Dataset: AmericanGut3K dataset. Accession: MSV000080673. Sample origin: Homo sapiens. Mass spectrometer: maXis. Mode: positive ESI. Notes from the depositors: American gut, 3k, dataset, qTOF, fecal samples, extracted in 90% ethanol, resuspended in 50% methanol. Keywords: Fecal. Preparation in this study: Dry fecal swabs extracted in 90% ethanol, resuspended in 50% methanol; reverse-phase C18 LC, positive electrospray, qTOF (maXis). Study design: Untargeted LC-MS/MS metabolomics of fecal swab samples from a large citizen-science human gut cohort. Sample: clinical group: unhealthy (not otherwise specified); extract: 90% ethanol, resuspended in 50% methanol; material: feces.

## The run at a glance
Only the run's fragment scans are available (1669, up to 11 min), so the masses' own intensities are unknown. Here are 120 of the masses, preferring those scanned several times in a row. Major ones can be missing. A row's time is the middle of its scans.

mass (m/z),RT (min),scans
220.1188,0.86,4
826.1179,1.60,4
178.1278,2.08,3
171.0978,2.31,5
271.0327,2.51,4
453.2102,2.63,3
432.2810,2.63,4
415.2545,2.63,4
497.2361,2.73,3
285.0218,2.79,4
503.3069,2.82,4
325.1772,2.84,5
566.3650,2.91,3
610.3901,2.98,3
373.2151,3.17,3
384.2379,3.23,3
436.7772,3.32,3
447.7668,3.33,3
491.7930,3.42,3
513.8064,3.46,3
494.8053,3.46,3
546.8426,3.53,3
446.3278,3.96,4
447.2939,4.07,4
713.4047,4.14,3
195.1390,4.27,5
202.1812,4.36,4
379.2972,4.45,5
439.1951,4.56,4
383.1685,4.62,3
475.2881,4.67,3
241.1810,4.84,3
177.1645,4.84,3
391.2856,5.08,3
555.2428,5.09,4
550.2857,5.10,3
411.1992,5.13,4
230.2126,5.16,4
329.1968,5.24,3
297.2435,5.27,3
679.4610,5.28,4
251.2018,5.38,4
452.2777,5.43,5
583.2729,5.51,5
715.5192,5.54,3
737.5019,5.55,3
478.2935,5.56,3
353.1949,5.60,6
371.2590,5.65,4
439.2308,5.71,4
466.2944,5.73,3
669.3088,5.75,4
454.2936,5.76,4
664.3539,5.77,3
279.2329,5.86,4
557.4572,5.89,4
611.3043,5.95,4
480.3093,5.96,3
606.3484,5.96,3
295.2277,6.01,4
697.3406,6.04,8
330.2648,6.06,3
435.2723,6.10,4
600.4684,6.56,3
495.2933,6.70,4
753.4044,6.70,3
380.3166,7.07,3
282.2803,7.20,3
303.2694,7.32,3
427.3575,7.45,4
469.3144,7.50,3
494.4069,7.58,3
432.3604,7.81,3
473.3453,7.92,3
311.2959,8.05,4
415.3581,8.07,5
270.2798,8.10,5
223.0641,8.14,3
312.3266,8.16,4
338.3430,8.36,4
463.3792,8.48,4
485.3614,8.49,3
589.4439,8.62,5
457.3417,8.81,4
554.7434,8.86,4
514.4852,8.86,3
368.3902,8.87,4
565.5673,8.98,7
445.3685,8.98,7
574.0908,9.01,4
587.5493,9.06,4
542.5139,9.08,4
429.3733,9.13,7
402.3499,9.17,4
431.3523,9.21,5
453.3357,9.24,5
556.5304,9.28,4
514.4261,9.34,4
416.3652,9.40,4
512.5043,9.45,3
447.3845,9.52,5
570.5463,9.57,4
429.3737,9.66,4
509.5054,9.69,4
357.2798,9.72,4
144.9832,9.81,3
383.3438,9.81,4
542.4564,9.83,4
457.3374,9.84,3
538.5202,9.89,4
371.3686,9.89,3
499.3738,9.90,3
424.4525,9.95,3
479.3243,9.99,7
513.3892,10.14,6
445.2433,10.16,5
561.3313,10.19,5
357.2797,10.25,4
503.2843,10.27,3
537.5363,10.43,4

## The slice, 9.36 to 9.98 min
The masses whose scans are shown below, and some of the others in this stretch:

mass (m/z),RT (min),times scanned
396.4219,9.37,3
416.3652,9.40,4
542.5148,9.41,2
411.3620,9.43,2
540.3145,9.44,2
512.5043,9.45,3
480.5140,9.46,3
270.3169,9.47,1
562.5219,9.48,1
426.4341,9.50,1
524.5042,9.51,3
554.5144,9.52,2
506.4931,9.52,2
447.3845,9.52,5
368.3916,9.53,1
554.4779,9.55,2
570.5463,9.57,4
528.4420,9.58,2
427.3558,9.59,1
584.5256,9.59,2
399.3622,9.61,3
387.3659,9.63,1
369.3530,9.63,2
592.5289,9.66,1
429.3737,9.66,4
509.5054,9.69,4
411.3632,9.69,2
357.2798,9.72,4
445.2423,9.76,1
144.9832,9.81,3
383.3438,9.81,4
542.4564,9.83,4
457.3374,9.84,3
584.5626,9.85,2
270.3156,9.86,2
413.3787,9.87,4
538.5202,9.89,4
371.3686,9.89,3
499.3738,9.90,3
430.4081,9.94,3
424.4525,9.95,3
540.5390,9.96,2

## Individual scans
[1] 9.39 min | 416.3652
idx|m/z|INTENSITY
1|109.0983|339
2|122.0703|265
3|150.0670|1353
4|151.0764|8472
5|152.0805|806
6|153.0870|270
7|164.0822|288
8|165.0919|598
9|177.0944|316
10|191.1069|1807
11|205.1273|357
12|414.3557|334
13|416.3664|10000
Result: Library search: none. No formula scored well. By mass alone: 165.0919 C10H13O2+, 151.0764 C9H11O2+.

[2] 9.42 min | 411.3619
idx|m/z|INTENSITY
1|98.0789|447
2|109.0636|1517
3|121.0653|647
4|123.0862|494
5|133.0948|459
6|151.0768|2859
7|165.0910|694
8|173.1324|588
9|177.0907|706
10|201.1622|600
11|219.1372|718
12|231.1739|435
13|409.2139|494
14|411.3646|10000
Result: Ion formula probably C29H47O+. A better scan would help confirm this.

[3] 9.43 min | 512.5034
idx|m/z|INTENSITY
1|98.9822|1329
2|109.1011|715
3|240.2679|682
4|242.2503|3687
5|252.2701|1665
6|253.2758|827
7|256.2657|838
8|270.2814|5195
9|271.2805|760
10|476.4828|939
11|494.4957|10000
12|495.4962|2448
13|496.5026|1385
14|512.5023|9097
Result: Ion formula C32H66NO3+; adduct and structure open. A better scan would help confirm this.

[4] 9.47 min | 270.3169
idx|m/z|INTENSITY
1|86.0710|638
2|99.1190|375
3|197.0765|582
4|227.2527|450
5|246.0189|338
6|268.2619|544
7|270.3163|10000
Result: Ion formula probably C18H40N+.

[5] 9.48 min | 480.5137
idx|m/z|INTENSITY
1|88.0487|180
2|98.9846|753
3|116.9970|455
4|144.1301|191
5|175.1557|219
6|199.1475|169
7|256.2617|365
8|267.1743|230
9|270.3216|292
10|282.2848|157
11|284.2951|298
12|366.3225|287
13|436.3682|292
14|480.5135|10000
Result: Ion formula probably C32H66NO+. A better scan would help confirm this.

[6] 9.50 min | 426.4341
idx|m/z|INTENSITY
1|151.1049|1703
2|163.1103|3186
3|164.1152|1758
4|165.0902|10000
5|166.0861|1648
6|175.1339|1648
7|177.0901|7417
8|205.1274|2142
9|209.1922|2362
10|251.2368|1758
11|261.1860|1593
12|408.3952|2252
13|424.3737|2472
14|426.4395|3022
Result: Ion formula probably C27H56NO2+. A better scan would help confirm this.

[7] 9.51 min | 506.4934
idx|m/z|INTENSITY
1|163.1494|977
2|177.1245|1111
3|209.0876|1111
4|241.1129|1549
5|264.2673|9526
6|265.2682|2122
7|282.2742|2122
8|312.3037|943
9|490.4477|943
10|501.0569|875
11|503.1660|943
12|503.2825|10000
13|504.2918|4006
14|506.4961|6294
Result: Ion formula C33H64NO2+; adduct and structure open. A better scan would help confirm this. Much of the strong signal is not assigned to this ion.

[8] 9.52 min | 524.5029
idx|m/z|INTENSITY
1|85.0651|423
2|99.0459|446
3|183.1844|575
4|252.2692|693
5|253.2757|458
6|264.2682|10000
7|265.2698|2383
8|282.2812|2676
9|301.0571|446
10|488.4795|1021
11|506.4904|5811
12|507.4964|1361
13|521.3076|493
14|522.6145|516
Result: [M+H]+ of Cer 18:1;O2/15:0, C33H65NO3 (rule-based lipid annotation).
Peak formulas, by exact mass:
  85.0651: C5H9O+
  252.2692: C17H34N+
  264.2682: C18H34N+
  282.2812: C18H36NO+

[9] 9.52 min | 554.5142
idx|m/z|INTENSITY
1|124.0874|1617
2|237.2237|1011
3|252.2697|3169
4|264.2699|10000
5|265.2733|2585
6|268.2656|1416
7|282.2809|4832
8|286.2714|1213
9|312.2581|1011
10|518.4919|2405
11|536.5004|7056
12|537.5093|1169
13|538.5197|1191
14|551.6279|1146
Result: Likely the lipid Cer 34:1;O3 (C34H67NO4, [M+H]+). (p = 0.75).
Peak formulas, by exact mass:
  252.2697: C17H34N+
  264.2699: C18H34N+
  282.2809: C18H36NO+
  518.4919: C34H64NO2+

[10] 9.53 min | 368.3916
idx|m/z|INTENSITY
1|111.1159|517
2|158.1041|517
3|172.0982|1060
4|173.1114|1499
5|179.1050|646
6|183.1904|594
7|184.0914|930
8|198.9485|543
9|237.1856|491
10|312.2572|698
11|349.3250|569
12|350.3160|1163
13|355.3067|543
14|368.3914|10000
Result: Ion formula probably C24H50NO+. A better scan would help confirm this.

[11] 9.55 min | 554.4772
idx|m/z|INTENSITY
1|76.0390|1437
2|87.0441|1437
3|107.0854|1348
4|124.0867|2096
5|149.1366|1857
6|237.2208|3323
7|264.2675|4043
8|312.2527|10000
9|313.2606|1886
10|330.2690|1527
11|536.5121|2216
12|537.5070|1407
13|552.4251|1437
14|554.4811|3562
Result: Ion formula probably C33H64NO5+. A better scan would help confirm this. (p = 0.83).
Candidates for C33H63NO5 [M+H]+, with the chance of each:
  0.13 Topostin B-553, CCCCCCCCCCCCCC(CC(=O)NCC(=O)O)OC(=O)CCCCCCCCCCCC(C)C
  0.03 2-(9-decanoyloxyhenicosanoylamino)acetic acid, CCCCCCCCCCCCC(CCCCCCCC(=O)NCC(=O)O)OC(=O)CCCCCCCCC
  0.03 2-(9-tetradecanoyloxyheptadecanoylamino)acetic acid, CCCCCCCCCCCCCC(=O)OC(CCCCCCCC)CCCCCCCC(=O)NCC(=O)O
  0.03 2-(9-undecanoyloxyicosanoylamino)acetic acid, CCCCCCCCCCCC(CCCCCCCC(=O)NCC(=O)O)OC(=O)CCCCCCCCCC
  0.03 2-(9-dodecanoyloxynonadecanoylamino)acetic acid, CCCCCCCCCCCC(=O)OC(CCCCCCCCCC)CCCCCCCC(=O)NCC(=O)O
  0.75 other
Peak formulas, by exact mass:
  76.0390: C2H6NO2+
  87.0441: C4H7O2+
  107.0854: C8H11+
  237.2208: C16H29O+
  312.2527: C18H34NO3+
  554.4811: C33H64NO5+ (precursor)

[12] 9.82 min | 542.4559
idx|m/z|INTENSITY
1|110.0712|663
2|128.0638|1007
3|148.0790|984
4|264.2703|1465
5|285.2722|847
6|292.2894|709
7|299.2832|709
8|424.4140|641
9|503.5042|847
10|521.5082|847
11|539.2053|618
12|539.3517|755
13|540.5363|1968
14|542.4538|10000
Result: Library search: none. No formula scored well. By mass alone: 110.0712 C5H8N3+. Often a marker: 110.0712 (histidine immonium); isomers are possible.

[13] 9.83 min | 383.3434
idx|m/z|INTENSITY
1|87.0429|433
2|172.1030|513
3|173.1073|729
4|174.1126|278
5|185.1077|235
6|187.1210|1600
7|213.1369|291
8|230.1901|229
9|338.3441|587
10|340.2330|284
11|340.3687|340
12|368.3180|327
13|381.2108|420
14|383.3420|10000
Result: Ion formula probably C26H43N2+. A better scan would help confirm this.

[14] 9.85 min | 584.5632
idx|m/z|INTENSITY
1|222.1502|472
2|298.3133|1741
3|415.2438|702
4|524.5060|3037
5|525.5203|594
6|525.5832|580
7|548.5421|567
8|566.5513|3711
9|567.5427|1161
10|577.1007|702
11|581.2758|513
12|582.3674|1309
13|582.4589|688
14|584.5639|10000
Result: Ion formula C36H74NO4+; adduct and structure open.

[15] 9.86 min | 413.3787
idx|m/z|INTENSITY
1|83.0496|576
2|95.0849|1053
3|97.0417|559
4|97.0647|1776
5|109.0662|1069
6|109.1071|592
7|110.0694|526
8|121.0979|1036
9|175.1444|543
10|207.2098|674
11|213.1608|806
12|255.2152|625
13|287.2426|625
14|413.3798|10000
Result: Ion formula C29H49O+; adduct and structure open.

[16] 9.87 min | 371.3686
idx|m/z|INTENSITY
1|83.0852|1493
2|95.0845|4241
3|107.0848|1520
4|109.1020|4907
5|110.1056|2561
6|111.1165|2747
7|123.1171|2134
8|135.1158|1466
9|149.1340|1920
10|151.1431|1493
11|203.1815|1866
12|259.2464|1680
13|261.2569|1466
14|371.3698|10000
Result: Ion formula C27H47+; adduct and structure open.

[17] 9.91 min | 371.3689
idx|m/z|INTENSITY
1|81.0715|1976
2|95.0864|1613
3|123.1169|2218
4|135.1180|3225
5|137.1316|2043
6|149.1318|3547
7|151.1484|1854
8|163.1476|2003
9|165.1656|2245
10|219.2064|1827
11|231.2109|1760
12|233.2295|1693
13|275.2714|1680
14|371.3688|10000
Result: Ion formula C27H47+; adduct and structure open. A better scan would help confirm this.

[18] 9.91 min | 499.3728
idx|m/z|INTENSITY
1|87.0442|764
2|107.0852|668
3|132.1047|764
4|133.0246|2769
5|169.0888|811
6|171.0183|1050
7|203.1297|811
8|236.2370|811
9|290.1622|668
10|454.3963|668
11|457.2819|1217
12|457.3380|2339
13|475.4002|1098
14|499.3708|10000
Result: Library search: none. No formula scored well. By mass alone: 107.0852 C8H11+, 87.0442 C4H7O2+.

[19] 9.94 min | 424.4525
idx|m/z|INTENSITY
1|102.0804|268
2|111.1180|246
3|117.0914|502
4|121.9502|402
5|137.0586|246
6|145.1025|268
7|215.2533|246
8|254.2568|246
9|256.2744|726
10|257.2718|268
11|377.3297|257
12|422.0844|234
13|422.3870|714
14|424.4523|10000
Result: Ion formula probably C28H58NO+. A better scan would help confirm this.

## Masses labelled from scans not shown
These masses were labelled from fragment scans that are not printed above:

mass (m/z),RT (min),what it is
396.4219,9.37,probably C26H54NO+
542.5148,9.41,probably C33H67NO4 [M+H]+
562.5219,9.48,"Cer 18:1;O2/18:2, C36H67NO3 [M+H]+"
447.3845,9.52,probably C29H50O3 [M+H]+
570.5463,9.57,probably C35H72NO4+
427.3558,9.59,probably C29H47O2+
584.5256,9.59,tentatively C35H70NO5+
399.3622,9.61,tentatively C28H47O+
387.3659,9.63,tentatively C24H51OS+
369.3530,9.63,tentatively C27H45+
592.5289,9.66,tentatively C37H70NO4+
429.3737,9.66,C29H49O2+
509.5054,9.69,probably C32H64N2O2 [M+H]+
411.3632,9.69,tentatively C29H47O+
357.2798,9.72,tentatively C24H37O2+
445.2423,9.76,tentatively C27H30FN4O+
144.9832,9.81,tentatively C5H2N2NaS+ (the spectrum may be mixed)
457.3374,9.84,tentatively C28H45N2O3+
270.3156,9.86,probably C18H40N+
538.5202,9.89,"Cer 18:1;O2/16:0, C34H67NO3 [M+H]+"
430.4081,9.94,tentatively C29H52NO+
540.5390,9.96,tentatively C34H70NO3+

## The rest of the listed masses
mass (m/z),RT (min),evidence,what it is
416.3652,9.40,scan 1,unknown
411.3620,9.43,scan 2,tentatively C29H47O+
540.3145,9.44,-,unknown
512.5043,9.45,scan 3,probably C32H66NO3+
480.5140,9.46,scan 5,tentatively C32H66NO+
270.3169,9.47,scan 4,tentatively C18H40N+
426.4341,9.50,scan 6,tentatively C27H56NO2+
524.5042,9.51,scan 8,"Cer 18:1;O2/15:0, C33H65NO3 [M+H]+"
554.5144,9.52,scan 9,"likely Cer 34:1;O3, C34H67NO4 [M+H]+"
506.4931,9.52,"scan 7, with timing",probably [M+H-H2O]+ of the molecule that gives 524.5042 (Cer 18:1;O2/15:0)
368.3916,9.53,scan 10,tentatively C24H50NO+
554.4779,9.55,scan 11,tentatively C33H64NO5+
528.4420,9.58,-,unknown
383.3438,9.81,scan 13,tentatively C26H43N2+
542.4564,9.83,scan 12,unknown
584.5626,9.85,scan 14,probably C36H74NO4+
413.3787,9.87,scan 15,probably C29H49O+
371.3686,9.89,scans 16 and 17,probably C27H47+
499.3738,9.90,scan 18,unknown
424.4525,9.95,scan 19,tentatively C28H58NO+

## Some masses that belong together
- At 9.51 min, 2 masses probably come from one molecule, Cer 18:1;O2/15:0 (C33H65NO3): 524.5042 [M+H]+ and 506.4931 [M+H-H2O]+.